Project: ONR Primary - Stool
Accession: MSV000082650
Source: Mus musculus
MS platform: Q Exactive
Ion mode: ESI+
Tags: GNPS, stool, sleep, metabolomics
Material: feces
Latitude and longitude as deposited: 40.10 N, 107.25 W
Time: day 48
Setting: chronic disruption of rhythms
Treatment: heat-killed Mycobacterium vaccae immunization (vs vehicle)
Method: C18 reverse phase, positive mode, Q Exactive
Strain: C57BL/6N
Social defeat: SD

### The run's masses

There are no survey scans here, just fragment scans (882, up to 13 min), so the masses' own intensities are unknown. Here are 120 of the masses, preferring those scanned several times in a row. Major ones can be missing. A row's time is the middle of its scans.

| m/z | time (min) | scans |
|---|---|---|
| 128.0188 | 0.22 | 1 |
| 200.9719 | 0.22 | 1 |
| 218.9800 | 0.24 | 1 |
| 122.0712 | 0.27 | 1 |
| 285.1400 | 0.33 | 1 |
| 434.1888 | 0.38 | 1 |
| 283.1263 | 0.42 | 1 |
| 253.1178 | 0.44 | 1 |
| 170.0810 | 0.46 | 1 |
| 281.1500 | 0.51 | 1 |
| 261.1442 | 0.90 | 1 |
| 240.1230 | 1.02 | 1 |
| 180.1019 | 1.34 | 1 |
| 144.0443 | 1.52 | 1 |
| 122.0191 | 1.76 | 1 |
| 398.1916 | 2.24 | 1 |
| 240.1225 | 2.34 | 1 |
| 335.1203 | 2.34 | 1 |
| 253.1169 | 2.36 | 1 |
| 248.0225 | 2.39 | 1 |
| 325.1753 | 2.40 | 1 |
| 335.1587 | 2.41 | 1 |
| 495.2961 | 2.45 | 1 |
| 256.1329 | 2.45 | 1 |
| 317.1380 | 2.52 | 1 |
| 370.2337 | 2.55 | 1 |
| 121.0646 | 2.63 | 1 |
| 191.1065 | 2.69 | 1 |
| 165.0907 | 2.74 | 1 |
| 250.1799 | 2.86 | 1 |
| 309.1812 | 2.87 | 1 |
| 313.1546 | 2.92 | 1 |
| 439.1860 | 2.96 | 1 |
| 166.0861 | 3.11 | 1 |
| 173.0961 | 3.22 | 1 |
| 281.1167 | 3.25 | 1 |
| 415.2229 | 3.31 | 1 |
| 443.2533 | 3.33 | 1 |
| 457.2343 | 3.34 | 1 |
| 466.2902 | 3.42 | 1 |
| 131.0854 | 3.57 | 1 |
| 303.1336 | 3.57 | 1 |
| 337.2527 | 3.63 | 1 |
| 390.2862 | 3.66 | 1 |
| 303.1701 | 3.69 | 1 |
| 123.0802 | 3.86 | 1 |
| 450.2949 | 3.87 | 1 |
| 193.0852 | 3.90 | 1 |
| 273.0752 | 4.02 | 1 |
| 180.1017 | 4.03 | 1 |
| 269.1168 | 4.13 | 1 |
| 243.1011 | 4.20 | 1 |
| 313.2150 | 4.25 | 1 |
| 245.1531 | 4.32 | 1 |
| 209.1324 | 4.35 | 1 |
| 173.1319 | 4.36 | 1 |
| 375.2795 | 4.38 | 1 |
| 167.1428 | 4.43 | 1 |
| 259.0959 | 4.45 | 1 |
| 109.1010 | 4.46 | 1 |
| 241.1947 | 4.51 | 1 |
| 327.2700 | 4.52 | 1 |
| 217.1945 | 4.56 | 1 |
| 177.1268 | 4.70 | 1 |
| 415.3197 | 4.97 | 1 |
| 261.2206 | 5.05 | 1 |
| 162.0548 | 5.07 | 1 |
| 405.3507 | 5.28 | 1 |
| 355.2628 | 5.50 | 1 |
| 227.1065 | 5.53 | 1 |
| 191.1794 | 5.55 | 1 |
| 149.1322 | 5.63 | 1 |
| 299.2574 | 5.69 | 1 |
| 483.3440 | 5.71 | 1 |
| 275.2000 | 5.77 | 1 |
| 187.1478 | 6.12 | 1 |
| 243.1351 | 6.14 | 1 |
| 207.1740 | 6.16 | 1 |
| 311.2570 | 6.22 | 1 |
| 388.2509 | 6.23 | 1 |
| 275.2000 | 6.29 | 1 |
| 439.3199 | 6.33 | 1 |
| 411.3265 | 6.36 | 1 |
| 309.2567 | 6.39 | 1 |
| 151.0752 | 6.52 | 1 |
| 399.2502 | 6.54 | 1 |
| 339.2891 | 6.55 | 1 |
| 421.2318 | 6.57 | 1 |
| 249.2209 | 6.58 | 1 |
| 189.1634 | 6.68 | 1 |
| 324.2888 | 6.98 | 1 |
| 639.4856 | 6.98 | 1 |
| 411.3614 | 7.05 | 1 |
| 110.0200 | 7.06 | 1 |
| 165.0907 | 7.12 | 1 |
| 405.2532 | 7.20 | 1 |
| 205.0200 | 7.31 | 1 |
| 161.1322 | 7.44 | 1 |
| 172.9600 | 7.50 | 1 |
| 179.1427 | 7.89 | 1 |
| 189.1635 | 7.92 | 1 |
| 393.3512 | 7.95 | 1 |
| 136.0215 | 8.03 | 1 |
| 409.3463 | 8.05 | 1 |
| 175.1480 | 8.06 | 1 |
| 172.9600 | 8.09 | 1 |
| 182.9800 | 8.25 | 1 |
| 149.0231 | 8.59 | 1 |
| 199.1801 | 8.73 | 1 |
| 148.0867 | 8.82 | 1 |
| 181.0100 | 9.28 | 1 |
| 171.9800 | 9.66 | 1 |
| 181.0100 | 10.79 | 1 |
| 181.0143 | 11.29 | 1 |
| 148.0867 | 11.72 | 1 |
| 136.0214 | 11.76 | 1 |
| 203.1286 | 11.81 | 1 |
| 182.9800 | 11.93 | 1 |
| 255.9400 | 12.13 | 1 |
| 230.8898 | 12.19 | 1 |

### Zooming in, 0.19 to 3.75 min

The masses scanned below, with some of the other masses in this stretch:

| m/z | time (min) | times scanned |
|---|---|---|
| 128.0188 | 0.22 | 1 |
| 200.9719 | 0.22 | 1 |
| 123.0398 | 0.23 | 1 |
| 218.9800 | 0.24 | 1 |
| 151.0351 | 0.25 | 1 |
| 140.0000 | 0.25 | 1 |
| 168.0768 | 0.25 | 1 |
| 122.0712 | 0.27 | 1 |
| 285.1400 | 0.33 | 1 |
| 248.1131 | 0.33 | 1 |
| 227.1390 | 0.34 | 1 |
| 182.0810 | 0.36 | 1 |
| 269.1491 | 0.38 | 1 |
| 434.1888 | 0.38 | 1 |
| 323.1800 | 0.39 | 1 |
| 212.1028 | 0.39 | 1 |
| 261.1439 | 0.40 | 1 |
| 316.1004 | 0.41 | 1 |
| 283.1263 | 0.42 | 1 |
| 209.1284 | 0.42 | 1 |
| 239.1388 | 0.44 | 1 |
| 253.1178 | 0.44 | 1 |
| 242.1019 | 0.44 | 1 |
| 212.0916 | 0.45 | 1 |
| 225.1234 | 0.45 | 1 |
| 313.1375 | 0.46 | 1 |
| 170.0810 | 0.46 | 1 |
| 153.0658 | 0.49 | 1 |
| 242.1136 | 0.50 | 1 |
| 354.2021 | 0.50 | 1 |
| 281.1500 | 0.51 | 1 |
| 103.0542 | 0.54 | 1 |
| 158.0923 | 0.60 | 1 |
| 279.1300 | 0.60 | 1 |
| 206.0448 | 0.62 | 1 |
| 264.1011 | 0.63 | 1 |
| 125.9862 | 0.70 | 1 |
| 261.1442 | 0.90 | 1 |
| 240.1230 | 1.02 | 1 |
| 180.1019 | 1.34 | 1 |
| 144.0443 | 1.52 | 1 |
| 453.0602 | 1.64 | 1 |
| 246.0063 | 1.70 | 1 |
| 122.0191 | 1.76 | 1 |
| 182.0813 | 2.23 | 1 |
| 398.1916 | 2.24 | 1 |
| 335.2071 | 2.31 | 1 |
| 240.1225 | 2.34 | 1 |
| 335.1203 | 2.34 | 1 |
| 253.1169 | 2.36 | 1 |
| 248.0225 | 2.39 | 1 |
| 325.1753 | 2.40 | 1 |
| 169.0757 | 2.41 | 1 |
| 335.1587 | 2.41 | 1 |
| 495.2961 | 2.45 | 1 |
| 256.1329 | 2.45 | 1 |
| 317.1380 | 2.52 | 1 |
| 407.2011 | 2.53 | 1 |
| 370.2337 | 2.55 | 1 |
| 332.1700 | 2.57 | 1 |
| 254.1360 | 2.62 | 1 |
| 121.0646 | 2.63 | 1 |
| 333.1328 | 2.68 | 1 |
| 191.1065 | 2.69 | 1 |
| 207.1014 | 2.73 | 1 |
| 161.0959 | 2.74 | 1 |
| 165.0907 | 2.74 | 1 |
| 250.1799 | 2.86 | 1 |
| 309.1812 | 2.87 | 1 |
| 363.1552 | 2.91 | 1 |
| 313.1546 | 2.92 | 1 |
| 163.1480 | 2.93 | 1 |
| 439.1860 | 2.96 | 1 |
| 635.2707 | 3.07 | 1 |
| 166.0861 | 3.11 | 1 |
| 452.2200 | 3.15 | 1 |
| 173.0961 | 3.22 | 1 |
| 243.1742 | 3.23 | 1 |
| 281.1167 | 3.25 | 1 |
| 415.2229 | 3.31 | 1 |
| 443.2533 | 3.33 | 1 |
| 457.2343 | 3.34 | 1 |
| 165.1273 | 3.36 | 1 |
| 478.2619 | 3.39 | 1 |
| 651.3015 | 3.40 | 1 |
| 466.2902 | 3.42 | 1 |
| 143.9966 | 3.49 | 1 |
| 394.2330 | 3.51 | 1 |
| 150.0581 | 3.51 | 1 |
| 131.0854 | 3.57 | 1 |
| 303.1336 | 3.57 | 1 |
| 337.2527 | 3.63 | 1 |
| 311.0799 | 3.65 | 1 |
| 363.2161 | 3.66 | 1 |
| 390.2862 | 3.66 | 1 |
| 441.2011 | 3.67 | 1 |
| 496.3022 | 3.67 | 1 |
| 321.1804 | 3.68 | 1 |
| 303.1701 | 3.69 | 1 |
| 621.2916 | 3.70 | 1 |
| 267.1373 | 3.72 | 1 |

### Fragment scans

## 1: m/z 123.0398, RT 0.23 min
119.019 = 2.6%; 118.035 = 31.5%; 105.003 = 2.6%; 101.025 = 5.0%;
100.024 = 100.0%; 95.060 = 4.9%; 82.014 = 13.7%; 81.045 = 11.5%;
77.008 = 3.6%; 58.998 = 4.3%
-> Reads as magnesium adduct ion (MgC4H7N2O+). Confidence 0.89.

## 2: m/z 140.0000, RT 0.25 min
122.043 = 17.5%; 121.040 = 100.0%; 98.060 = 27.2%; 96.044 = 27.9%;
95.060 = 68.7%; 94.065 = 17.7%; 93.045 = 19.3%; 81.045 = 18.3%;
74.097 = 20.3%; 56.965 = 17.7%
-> Not annotated.

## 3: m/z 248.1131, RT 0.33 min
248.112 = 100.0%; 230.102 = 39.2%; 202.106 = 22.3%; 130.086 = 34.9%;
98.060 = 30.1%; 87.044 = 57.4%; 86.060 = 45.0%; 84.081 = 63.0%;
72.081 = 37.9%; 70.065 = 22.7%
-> Likely formula C10H17NO6 ([M+H]+, ion C10H18NO6+). Confidence 0.86.
Peaks: 248.112: C10H18NO6+ (precursor) | 230.102: C10H16NO5+ | 130.086: C6H12NO2+ | 98.060: C5H8NO+ | 87.044: C4H7O2+ | 86.060: C4H8NO+ | 84.081: C5H10N+ | 72.081: C4H10N+ | 70.065: C4H8N+

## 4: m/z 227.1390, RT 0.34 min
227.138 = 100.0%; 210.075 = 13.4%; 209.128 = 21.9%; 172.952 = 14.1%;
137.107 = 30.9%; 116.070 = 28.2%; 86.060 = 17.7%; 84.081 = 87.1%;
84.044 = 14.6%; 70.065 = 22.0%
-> Likely formula C11H18N2O3 ([M+H]+, ion C11H19N2O3+). Confidence 0.76.
Peaks: 227.138: C11H19N2O3+ (precursor) | 209.128: C11H17N2O2+ | 137.107: C8H13N2+ | 116.070: C5H10NO2+ | 86.060: C4H8NO+ | 84.081: C5H10N+ | 84.044: C4H6NO+ | 70.065: C4H8N+

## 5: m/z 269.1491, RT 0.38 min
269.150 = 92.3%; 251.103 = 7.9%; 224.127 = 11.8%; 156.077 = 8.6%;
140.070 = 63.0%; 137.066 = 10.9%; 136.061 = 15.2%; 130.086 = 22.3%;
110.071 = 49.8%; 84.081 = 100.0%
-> The ion is C13H21N2O4+. This ion alone may not settle the call. Confidence 0.95.
Peaks: 269.150: C13H21N2O4+ (precursor) | 224.127: C12H18NO3+ | 140.070: C7H10NO2+ | 130.086: C6H12NO2+ | 84.081: C5H10N+

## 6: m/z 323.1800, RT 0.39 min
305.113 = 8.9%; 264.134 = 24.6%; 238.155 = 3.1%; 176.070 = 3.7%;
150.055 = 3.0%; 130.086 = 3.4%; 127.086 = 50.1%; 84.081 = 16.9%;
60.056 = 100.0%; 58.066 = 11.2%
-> Small ions: 127.086 C6H11N2O+, 84.081 C5H10N+, 58.066 C3H8N+.

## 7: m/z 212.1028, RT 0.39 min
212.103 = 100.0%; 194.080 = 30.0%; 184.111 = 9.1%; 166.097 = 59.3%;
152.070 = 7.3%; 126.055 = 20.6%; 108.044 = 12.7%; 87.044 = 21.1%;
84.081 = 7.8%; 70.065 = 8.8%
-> Best ion formula, uncertain: C9H14N3O3+. Confidence 0.78.
Peaks: 212.103: C9H14N3O3+ (precursor) | 166.097: C8H12N3O+ | 152.070: C8H10NO2+ | 126.055: C6H8NO2+ | 108.044: C6H6NO+ | 87.044: C4H7O2+ | 84.081: C5H10N+ | 70.065: C4H8N+

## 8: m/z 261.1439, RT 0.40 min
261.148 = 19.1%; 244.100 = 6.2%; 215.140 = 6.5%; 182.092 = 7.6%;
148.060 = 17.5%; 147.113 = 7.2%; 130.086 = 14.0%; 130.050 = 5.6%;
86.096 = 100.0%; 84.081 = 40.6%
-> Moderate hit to Leu-Glu, CC(C)CC(N)C(=O)NC(CCC(=O)O)C(=O)O; C11H20N2O5 as [M+H]+. The formula is firmer than the structure.
Peaks: 215.140: C10H19N2O3+ | 148.060: C5H10NO4+ | 147.113: C6H15N2O2+ | 130.086: C6H12NO2+ | 130.050: C5H8NO3+ | 86.096: C5H12N+ | 84.081: C5H10N+

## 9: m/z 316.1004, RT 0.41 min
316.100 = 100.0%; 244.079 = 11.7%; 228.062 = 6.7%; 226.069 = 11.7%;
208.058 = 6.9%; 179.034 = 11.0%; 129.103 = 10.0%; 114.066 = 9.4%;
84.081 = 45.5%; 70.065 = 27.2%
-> [M+Na]+ of C11H19NO8, probably N-Acetylmuramic Acid, CC(=O)NC1C(O)OC(CO)C(O)C1OC(C)C(=O)O. Confidence 0.73.
Chance of each structure for C11H19NO8 [M+Na]+: 0.84 N-Acetylmuramic Acid, CC(=O)NC1C(O)OC(CO)C(O)C1OC(C)C(=O)O | 0.16 something else
Peaks: 316.100: C11H19NNaO8+ (precursor) | 244.079: C8H15NNaO6+ | 226.069: C8H13NNaO5+ | 208.058: C8H11NNaO4+ | 179.034: C9H7O4+ | 84.081: C5H10N+ | 70.065: C4H8N+

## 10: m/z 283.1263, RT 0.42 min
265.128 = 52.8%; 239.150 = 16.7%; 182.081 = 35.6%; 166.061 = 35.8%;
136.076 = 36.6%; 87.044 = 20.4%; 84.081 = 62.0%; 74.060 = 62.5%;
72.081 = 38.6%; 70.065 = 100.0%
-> Appears at about the same time as scan 8, and together they fit one molecule, C11H20N2O5, as [M+H]+ there and [M+Na]+ here. Going by this scan only: Small ions: 87.044 C4H7O2+, 84.081 C5H10N+, 74.060 C3H8NO+, 72.081 C4H10N+, 70.065 C4H8N+.

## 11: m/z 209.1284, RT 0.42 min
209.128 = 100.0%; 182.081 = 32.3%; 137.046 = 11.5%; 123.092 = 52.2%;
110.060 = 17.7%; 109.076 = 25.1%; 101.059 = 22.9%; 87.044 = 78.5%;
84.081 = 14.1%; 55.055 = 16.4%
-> Best ion formula, uncertain: C11H17N2O2+. Confidence 0.78.
Peaks: 209.128: C11H17N2O2+ (precursor) | 123.092: C7H11N2+ | 110.060: C6H8NO+ | 109.076: C6H9N2+ | 101.059: C5H9O2+ | 87.044: C4H7O2+ | 84.081: C5H10N+ | 55.055: C4H7+

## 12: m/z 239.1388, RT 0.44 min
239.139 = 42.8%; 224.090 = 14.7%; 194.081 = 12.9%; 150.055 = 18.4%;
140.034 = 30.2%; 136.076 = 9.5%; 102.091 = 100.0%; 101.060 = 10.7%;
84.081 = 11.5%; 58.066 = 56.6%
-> Likely formula C12H18N2O3 ([M+H]+, ion C12H19N2O3+). This scan alone may not settle the call. Confidence 0.84.
Peaks: 239.139: C12H19N2O3+ (precursor) | 194.081: C10H12NO3+ | 150.055: C8H8NO2+ | 140.034: C6H6NO3+ | 136.076: C8H10NO+ | 102.091: C5H12NO+ | 101.060: C5H9O2+ | 84.081: C5H10N+ | 58.066: C3H8N+

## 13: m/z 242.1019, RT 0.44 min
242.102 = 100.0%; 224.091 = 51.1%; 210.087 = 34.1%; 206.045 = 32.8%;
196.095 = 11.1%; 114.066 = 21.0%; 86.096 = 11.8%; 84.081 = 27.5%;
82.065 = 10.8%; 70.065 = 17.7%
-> Likely formula C11H15NO5 ([M+H]+, ion C11H16NO5+). Confidence 0.79.
Peaks: 242.102: C11H16NO5+ (precursor) | 224.091: C11H14NO4+ | 86.096: C5H12N+ | 84.081: C5H10N+ | 82.065: C5H8N+ | 70.065: C4H8N+

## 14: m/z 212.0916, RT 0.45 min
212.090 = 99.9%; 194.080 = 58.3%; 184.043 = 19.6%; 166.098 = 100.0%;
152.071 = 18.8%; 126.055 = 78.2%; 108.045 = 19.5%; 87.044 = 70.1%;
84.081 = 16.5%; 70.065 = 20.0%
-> Likely formula C10H13NO4 ([M+H]+, ion C10H14NO4+). Confidence 0.78.
Chance of each structure for C10H13NO4 [M+H]+: 0.14 4-[2-formyl-5-(hydroxymethyl)pyrrol-1-yl]butanoic acid, O=Cc1ccc(CO)n1CCCC(=O)O | 0.86 something else
Peaks: 212.090: C10H14NO4+ (precursor) | 194.080: C10H12NO3+ | 152.071: C8H10NO2+ | 126.055: C6H8NO2+ | 108.045: C6H6NO+ | 87.044: C4H7O2+ | 84.081: C5H10N+ | 70.065: C4H8N+

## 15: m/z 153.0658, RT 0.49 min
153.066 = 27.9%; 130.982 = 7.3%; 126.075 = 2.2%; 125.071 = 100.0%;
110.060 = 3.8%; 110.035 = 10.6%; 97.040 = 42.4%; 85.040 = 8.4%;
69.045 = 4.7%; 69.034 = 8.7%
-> The ion is C7H9N2O2+. Confidence 1.00.
Chance of each structure for C7H10N2O3 [M+H-H2O]+: 0.18 4-(2-oxo-1H-imidazol-3-yl)butanoic acid, O=C(O)CCCn1cc[nH]c1=O | 0.82 something else
Peaks: 153.066: C7H9N2O2+ (precursor) | 125.071: C6H9N2O+ | 97.040: C4H5N2O+ | 85.040: C3H5N2O+ | 69.045: C3H5N2+ | 69.034: C4H5O+

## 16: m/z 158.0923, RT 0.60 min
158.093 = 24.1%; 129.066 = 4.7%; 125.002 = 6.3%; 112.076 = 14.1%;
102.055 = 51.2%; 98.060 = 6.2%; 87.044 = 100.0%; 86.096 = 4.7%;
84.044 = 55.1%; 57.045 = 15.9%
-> The ion is C6H12N3O2+. Confidence 0.97.
Peaks: 158.093: C6H12N3O2+ (precursor) | 129.066: C5H9N2O2+ | 102.055: C4H8NO2+ | 98.060: C5H8NO+ | 87.044: C4H7O2+ | 86.096: C5H12N+ | 84.044: C4H6NO+ | 57.045: C2H5N2+

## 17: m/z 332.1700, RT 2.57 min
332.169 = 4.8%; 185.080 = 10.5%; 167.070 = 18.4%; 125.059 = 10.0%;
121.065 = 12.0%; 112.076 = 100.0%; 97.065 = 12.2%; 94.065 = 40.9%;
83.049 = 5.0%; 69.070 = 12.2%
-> Best ion formula, uncertain: C15H26NO7+. Confidence 0.68.
Peaks: 332.169: C15H26NO7+ (precursor) | 185.080: C9H13O4+ | 167.070: C9H11O3+ | 125.059: C7H9O2+ | 121.065: C8H9O+ | 112.076: C6H10NO+ | 97.065: C6H9O+ | 94.065: C6H8N+ | 83.049: C5H7O+ | 69.070: C5H9+

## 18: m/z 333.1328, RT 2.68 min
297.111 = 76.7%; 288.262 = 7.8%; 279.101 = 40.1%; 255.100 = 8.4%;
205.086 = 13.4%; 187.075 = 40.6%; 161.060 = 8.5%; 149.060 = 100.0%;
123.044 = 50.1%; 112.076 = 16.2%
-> The ion is C18H21O6+. Confidence 1.00.
Peaks: 297.111: C18H17O4+ | 279.101: C18H15O3+ | 205.086: C12H13O3+ | 187.075: C12H11O2+ | 161.060: C10H9O2+ | 149.060: C9H9O2+ | 123.044: C7H7O2+

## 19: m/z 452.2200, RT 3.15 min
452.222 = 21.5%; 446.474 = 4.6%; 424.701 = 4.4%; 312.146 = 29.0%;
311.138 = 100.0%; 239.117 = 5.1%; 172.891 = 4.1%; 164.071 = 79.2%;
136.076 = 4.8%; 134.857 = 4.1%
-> Not annotated.

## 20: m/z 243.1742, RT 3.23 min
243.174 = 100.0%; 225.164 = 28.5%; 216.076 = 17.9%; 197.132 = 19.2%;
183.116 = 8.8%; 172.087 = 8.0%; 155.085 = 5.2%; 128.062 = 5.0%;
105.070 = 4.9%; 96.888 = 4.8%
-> The ion is C17H23O+. Confidence 0.92.
Peaks: 243.174: C17H23O+ (precursor) | 225.164: C17H21+ | 197.132: C15H17+ | 183.116: C14H15+ | 155.085: C12H11+ | 128.062: C10H8+• | 105.070: C8H9+

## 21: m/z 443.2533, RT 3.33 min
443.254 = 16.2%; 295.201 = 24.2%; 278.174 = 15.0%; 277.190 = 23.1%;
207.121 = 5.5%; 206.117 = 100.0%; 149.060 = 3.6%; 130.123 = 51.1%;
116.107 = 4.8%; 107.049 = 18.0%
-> Likely formula C25H34N2O5 ([M+H]+, ion C25H35N2O5+). Confidence 0.81.
Chance of each structure for C25H34N2O5 [M+H]+: 0.18 O=C(CCc1ccc(O)cc1)NCCCN(CCCCO)C(=O)CCc1ccc(O)cc1 (in silico) | 0.82 something else
Peaks: 443.254: C25H35N2O5+ (precursor) | 295.201: C16H27N2O3+ | 278.174: C16H24NO3+ | 277.190: C16H25N2O2+ | 206.117: C12H16NO2+ | 130.123: C7H16NO+ | 116.107: C6H14NO+ | 107.049: C7H7O+

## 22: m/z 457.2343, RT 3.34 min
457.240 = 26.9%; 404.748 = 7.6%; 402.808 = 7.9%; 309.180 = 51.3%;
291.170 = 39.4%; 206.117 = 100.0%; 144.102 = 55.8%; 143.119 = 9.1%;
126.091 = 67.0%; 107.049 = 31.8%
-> Best ion formula, uncertain: C25H33N2O6+. Confidence 0.50.
Chance of each structure for C25H32N2O6 [M+H]+: 0.12 O=C(O)CCCN(CCCNC(=O)CCc1ccc(O)cc1)C(=O)CCc1ccc(O)cc1 (in silico) | 0.88 something else
Peaks: 309.180: C16H25N2O4+ | 291.170: C16H23N2O3+ | 206.117: C12H16NO2+ | 144.102: C7H14NO2+ | 143.119: C7H15N2O+ | 126.091: C7H12NO+ | 107.049: C7H7O+

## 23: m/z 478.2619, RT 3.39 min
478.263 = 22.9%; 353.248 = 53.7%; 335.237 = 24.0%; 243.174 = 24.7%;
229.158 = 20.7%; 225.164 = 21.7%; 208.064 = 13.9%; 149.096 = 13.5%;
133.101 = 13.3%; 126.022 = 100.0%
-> Likely formula C26H43NO7S ([M+H-2H2O]+, ion C26H40NO5S+). Confidence 0.74.
Chance of each structure: 0.07 CC(CCC(=O)NCCS(=O)(=O)O)C1CCC2C3C=CC4CC(=O)CCC4(C)C3CC(O)C12C as [M+H-H2O]+ (in silico) | 0.04 CC(CCC(=O)NCCS(=O)(=O)O)C1CCC2=C3CCC4CC(=O)CCC4(C)C3C=CC21C as [M+H]+ (in silico) | 0.89 something else
Peaks: 478.263: C26H40NO5S+ (precursor) | 353.248: C24H33O2+ | 335.237: C24H31O+ | 243.174: C17H23O+ | 229.158: C16H21O+ | 225.164: C17H21+ | 208.064: C7H14NO4S+ | 149.096: C10H13O+ | 133.101: C10H13+ | 126.022: C2H8NO3S+

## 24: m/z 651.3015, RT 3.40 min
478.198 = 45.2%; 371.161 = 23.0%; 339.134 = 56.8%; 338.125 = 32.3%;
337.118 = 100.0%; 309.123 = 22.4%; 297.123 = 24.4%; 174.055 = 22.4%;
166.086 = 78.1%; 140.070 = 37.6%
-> Likely formula C34H42N4O9 ([M+H]+, ion C34H43N4O9+). Confidence 0.86.
Peaks: 478.198: C26H28N3O6+ | 371.161: C20H23N2O5+ | 339.134: C19H19N2O4+ | 338.125: C16H20NO7+ | 337.118: C19H17N2O4+ | 309.123: C18H17N2O3+ | 297.123: C17H17N2O3+ | 174.055: C10H8NO2+ | 166.086: C9H12NO2+ | 140.070: C7H10NO2+

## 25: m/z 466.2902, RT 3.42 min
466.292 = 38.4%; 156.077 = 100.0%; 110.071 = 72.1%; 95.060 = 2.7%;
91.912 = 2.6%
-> Best ion formula, uncertain: C24H40N3O6+. Confidence 0.79. Likely class: Carboxylic acids and derivatives.
Peaks: 466.292: C24H40N3O6+ (precursor) | 156.077: C6H10N3O2+ | 110.071: C5H8N3+

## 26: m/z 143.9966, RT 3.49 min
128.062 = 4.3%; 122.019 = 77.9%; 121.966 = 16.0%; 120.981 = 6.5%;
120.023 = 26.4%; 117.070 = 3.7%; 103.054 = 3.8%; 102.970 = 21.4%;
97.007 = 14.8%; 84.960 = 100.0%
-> Likely inorganic or metal-containing ion. This scan alone may not settle the call. Confidence 0.78.

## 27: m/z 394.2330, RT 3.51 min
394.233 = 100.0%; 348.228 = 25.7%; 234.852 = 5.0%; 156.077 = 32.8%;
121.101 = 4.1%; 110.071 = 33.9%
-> Likely formula C20H31N3O5 ([M+H]+, ion C20H32N3O5+). Confidence 0.75. Likely class: Carboxylic acids and derivatives.
Peaks: 394.233: C20H32N3O5+ (precursor) | 348.228: C19H30N3O3+ | 156.077: C6H10N3O2+ | 121.101: C9H13+ | 110.071: C5H8N3+

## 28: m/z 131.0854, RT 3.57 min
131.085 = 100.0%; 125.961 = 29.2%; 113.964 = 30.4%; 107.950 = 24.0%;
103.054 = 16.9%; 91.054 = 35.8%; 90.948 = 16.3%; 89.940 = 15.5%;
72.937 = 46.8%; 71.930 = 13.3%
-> Mass differences fit C2H4 to 103.054. Small ions: 103.054 C8H7+, 91.054 C7H7+.

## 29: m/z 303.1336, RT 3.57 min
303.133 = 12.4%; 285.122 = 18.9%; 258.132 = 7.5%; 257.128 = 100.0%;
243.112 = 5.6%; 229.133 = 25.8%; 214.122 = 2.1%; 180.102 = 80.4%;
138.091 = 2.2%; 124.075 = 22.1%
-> Likely formula C16H18N2O4 ([M+H]+, ion C16H19N2O4+). Confidence 0.93.
Chance of each structure for C16H18N2O4 [M+H]+: 0.17 C=CC1=C(C)C(=CC2=C(C)C(CCC(=O)O)C(=O)N2)NC1=O | 0.83 something else
Peaks: 303.133: C16H19N2O4+ (precursor) | 285.122: C16H17N2O3+ | 257.128: C15H17N2O2+ | 243.112: C14H15N2O2+ | 229.133: C14H17N2O+ | 180.102: C10H14NO2+ | 124.075: C7H10NO+

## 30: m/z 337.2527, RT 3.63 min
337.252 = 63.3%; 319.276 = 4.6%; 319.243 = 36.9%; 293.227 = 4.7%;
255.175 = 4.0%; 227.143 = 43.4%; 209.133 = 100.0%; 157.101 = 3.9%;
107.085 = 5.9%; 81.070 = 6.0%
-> Best ion formula, uncertain: C24H33O+. Confidence 0.84.
Peaks: 337.252: C24H33O+ (precursor) | 319.243: C24H31+ | 293.227: C22H29+ | 227.143: C16H19O+ | 209.133: C16H17+ | 107.085: C8H11+ | 81.070: C6H9+

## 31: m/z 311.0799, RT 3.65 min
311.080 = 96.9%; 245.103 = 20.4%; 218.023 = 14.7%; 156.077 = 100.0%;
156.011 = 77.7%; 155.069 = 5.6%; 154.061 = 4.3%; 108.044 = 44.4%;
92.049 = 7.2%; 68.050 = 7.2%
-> Level 2: Sulfadimethoxine | C12H14N4O4S | [M+H]+ | COc1cc(NS(=O)(=O)c2ccc(N)cc2)nc(OC)n1 Ambiguous: Sulfadoxine (COc1ncnc(NS(=O)(=O)c2ccc(N)cc2)c1OC) fits too.
Peaks: 311.080: C12H15N4O4S+ (precursor) | 245.103: C12H13N4O2+ | 218.023: C6H8N3O4S+ | 156.077: C6H10N3O2+ | 156.011: C6H6NO2S+ | 154.061: C6H8N3O2+ | 108.044: C6H6NO+ | 92.049: C6H6N+

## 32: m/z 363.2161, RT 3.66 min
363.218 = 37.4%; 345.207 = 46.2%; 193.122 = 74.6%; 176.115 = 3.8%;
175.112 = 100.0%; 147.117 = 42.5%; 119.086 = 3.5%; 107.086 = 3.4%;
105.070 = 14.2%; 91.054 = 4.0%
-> The ion is C21H31O5+. Confidence 1.00.
Chance of each structure for C21H30O5 [M+H]+: 0.12 Poststerone, CC(=O)C1CCC2(O)C3=CC(=O)C4CC(O)C(O)CC4(C)C3CCC12C | 0.11 Chaetopenoid D, CCC(C=CC=CC(=O)OC1C=CC2=CC(O)C(O)CC2(C)C1C)CO | 0.77 something else
Peaks: 363.218: C21H31O5+ (precursor) | 345.207: C21H29O4+ | 193.122: C12H17O2+ | 175.112: C12H15O+ | 147.117: C11H15+ | 105.070: C8H9+ | 91.054: C7H7+

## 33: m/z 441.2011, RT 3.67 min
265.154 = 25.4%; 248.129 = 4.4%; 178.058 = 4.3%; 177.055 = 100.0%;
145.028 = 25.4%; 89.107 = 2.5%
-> C24H28N2O6, seen as [M+H]+. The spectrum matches Diferuloyl putrescine, COc1cc(C=CC(=O)NCCCCNC(=O)C=Cc2ccc(O)c(OC)c2)ccc1O (MSI level 2).
Peaks: 265.154: C14H21N2O3+ (*NCCCCNC(=O)C=Cc1ccc(O)c(OC)c1) | 248.129: C14H18NO3+ (*CCCCNC(=O)C=Cc1ccc(O)c(OC)c1) | 177.055: C10H9O3+ feruloyl acylium | 145.028: C9H5O2+

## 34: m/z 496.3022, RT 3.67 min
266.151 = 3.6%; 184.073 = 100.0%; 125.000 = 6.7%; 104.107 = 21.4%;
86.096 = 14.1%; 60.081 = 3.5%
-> [M+H]+ of PC 15:0, C23H46NO8P. Confidence 0.95.
Peaks: 184.073: C5H15NO4P+ | 125.000: C2H6O4P+ | 104.107: C5H14NO+ | 86.096: C5H12N+

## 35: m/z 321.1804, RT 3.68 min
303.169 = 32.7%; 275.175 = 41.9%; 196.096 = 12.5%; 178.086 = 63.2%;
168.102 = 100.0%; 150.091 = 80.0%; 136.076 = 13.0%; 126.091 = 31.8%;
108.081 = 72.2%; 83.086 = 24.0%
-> Likely formula C17H24N2O4 ([M+H]+, ion C17H25N2O4+). Confidence 0.90.
Peaks: 275.175: C16H23N2O2+ | 196.096: C10H14NO3+ | 178.086: C10H12NO2+ | 168.102: C9H14NO2+ | 150.091: C9H12NO+ | 136.076: C8H10NO+ | 126.091: C7H12NO+ | 108.081: C7H10N+ | 83.086: C6H11+

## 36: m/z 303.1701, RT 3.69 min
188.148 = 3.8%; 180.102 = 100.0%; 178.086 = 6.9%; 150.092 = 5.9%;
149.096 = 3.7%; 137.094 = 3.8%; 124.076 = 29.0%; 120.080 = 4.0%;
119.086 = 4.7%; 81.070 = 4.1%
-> The ion is C17H23N2O3+. Confidence 0.98.
Peaks: 180.102: C10H14NO2+ | 178.086: C10H12NO2+ | 150.092: C9H12NO+ | 124.076: C7H10NO+ | 119.086: C9H11+ | 81.070: C6H9+

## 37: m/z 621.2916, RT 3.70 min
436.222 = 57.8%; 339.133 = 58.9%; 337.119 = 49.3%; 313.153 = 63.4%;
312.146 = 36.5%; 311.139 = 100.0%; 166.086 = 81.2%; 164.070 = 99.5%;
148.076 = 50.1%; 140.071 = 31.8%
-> Likely formula C33H40N4O8 ([M+H]+, ion C33H41N4O8+). Confidence 0.96. Likely class: Tetrapyrroles and derivatives.
Peaks: 436.222: C25H30N3O4+ | 339.133: C19H19N2O4+ | 337.119: C19H17N2O4+ | 313.153: C18H21N2O3+ | 312.146: C18H20N2O3+• | 311.139: C18H19N2O3+ | 166.086: C9H12NO2+ | 164.070: C9H10NO2+ | 148.076: C9H10NO+ | 140.071: C7H10NO2+

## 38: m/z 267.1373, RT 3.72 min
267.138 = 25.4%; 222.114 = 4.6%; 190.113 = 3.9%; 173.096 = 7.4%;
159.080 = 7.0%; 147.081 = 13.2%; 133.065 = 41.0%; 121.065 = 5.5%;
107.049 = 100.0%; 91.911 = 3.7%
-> The ion is C18H19O2+. Confidence 1.00.
Peaks: 267.138: C18H19O2+ (precursor) | 173.096: C12H13O+ | 159.080: C11H11O+ | 147.081: C10H11O+ | 133.065: C9H9O+ | 121.065: C8H9O+ | 107.049: C7H7O+

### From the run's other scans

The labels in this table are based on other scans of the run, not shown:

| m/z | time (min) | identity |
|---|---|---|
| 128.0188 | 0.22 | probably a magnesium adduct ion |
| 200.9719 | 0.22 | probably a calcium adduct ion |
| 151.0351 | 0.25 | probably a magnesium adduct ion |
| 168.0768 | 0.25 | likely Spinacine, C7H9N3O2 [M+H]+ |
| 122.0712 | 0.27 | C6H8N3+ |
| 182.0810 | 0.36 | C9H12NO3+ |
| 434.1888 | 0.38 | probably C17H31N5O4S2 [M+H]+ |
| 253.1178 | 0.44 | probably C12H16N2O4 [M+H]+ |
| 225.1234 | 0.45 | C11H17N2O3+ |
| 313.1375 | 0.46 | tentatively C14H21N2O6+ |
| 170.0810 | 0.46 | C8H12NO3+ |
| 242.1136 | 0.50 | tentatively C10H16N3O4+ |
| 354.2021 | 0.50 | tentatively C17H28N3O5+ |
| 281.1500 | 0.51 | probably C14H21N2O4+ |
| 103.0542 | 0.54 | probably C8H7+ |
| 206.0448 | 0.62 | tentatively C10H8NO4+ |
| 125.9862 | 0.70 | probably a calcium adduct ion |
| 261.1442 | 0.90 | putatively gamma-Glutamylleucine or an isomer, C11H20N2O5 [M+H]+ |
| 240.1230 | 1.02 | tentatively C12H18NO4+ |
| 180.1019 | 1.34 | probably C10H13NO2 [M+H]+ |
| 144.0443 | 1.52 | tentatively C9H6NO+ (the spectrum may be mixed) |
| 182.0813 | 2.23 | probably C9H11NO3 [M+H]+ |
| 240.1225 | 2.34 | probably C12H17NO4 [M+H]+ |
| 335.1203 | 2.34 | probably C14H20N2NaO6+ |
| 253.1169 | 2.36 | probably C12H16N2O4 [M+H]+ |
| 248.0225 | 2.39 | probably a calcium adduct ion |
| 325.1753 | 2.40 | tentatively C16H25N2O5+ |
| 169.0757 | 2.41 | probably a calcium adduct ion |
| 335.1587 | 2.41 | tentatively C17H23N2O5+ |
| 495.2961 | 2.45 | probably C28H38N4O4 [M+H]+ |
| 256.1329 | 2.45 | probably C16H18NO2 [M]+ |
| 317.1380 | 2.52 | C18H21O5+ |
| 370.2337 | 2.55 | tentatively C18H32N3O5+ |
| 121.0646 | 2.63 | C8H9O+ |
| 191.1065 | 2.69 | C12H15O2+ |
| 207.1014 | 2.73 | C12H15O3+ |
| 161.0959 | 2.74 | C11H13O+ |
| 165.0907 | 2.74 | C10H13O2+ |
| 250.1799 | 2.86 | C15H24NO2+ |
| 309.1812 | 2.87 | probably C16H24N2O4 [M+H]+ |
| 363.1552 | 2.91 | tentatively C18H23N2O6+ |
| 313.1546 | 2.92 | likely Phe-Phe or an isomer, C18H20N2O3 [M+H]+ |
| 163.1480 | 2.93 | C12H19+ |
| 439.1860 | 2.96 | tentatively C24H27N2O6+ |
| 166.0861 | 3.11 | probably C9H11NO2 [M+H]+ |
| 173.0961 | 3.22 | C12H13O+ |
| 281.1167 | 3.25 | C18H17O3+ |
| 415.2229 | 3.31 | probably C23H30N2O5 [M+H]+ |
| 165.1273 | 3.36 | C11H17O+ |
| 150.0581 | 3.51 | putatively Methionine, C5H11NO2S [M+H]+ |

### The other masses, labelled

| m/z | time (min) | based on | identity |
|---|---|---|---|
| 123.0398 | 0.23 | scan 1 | probably a magnesium adduct ion |
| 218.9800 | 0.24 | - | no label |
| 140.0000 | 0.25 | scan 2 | no label |
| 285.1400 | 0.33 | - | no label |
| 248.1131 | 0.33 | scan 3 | probably C10H17NO6 [M+H]+ |
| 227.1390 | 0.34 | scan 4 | probably C11H18N2O3 [M+H]+ |
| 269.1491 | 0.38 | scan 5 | probably C13H21N2O4+ |
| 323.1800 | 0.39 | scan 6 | no label |
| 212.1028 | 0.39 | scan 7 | tentatively C9H14N3O3+ |
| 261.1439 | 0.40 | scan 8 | tentatively Leu-Glu or an isomer, C11H20N2O5 [M+H]+ |
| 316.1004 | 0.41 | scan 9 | likely N-Acetylmuramic Acid, C11H19NO8 [M+Na]+ |
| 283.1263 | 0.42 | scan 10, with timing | probably [M+Na]+ of the molecule that gives 261.1439 (tentatively Leu-Glu or an isomer) |
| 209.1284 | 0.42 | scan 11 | tentatively C11H17N2O2+ |
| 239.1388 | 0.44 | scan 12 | probably C12H18N2O3 [M+H]+ |
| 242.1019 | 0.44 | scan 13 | probably C11H15NO5 [M+H]+ |
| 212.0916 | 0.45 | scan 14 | probably C10H13NO4 [M+H]+ |
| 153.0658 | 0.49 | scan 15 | C7H9N2O2+ |
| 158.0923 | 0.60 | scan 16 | C6H12N3O2+ |
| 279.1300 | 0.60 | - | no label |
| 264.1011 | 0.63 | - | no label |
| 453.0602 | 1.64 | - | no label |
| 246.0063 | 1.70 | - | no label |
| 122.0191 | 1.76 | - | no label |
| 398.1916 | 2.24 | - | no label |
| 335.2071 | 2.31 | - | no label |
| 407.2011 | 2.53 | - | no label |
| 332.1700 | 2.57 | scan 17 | tentatively C15H26NO7+ |
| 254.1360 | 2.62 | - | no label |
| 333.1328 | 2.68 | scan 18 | C18H21O6+ |
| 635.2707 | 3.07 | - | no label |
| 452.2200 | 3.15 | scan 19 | no label |
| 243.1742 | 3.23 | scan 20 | C17H23O+ |
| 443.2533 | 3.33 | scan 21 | probably C25H34N2O5 [M+H]+ |
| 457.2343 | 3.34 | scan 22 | tentatively C25H33N2O6+ |
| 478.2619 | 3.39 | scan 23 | probably C26H43NO7S [M+H-2H2O]+ |
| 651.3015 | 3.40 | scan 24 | probably C34H42N4O9 [M+H]+ |
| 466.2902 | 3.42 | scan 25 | tentatively C24H40N3O6+ |
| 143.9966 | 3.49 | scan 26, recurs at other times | probably an inorganic or metal-containing ion (perhaps background, or a peak's tail) |
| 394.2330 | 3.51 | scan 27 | probably C20H31N3O5 [M+H]+ |
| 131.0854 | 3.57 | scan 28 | no label |
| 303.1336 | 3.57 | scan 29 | probably C16H18N2O4 [M+H]+ |
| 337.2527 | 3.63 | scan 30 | tentatively C24H33O+ |
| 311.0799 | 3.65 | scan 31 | putatively Sulfadimethoxine or an isomer, C12H14N4O4S [M+H]+, often an added standard |
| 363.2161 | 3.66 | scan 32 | C21H31O5+ |
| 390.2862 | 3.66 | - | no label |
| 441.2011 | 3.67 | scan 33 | putatively Diferuloyl putrescine, C24H28N2O6 [M+H]+ |
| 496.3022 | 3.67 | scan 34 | PC 15:0, C23H46NO8P [M+H]+ |
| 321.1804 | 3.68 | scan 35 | probably C17H24N2O4 [M+H]+ |
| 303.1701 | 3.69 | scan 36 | C17H23N2O3+ |
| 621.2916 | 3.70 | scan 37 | probably C33H40N4O8 [M+H]+ |
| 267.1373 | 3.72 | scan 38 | C18H19O2+ |

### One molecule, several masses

- At 0.40 min, 2 masses probably come from one molecule, tentatively Leu-Glu or an isomer (C11H20N2O5): 261.1439 [M+H]+ and 283.1263 [M+Na]+.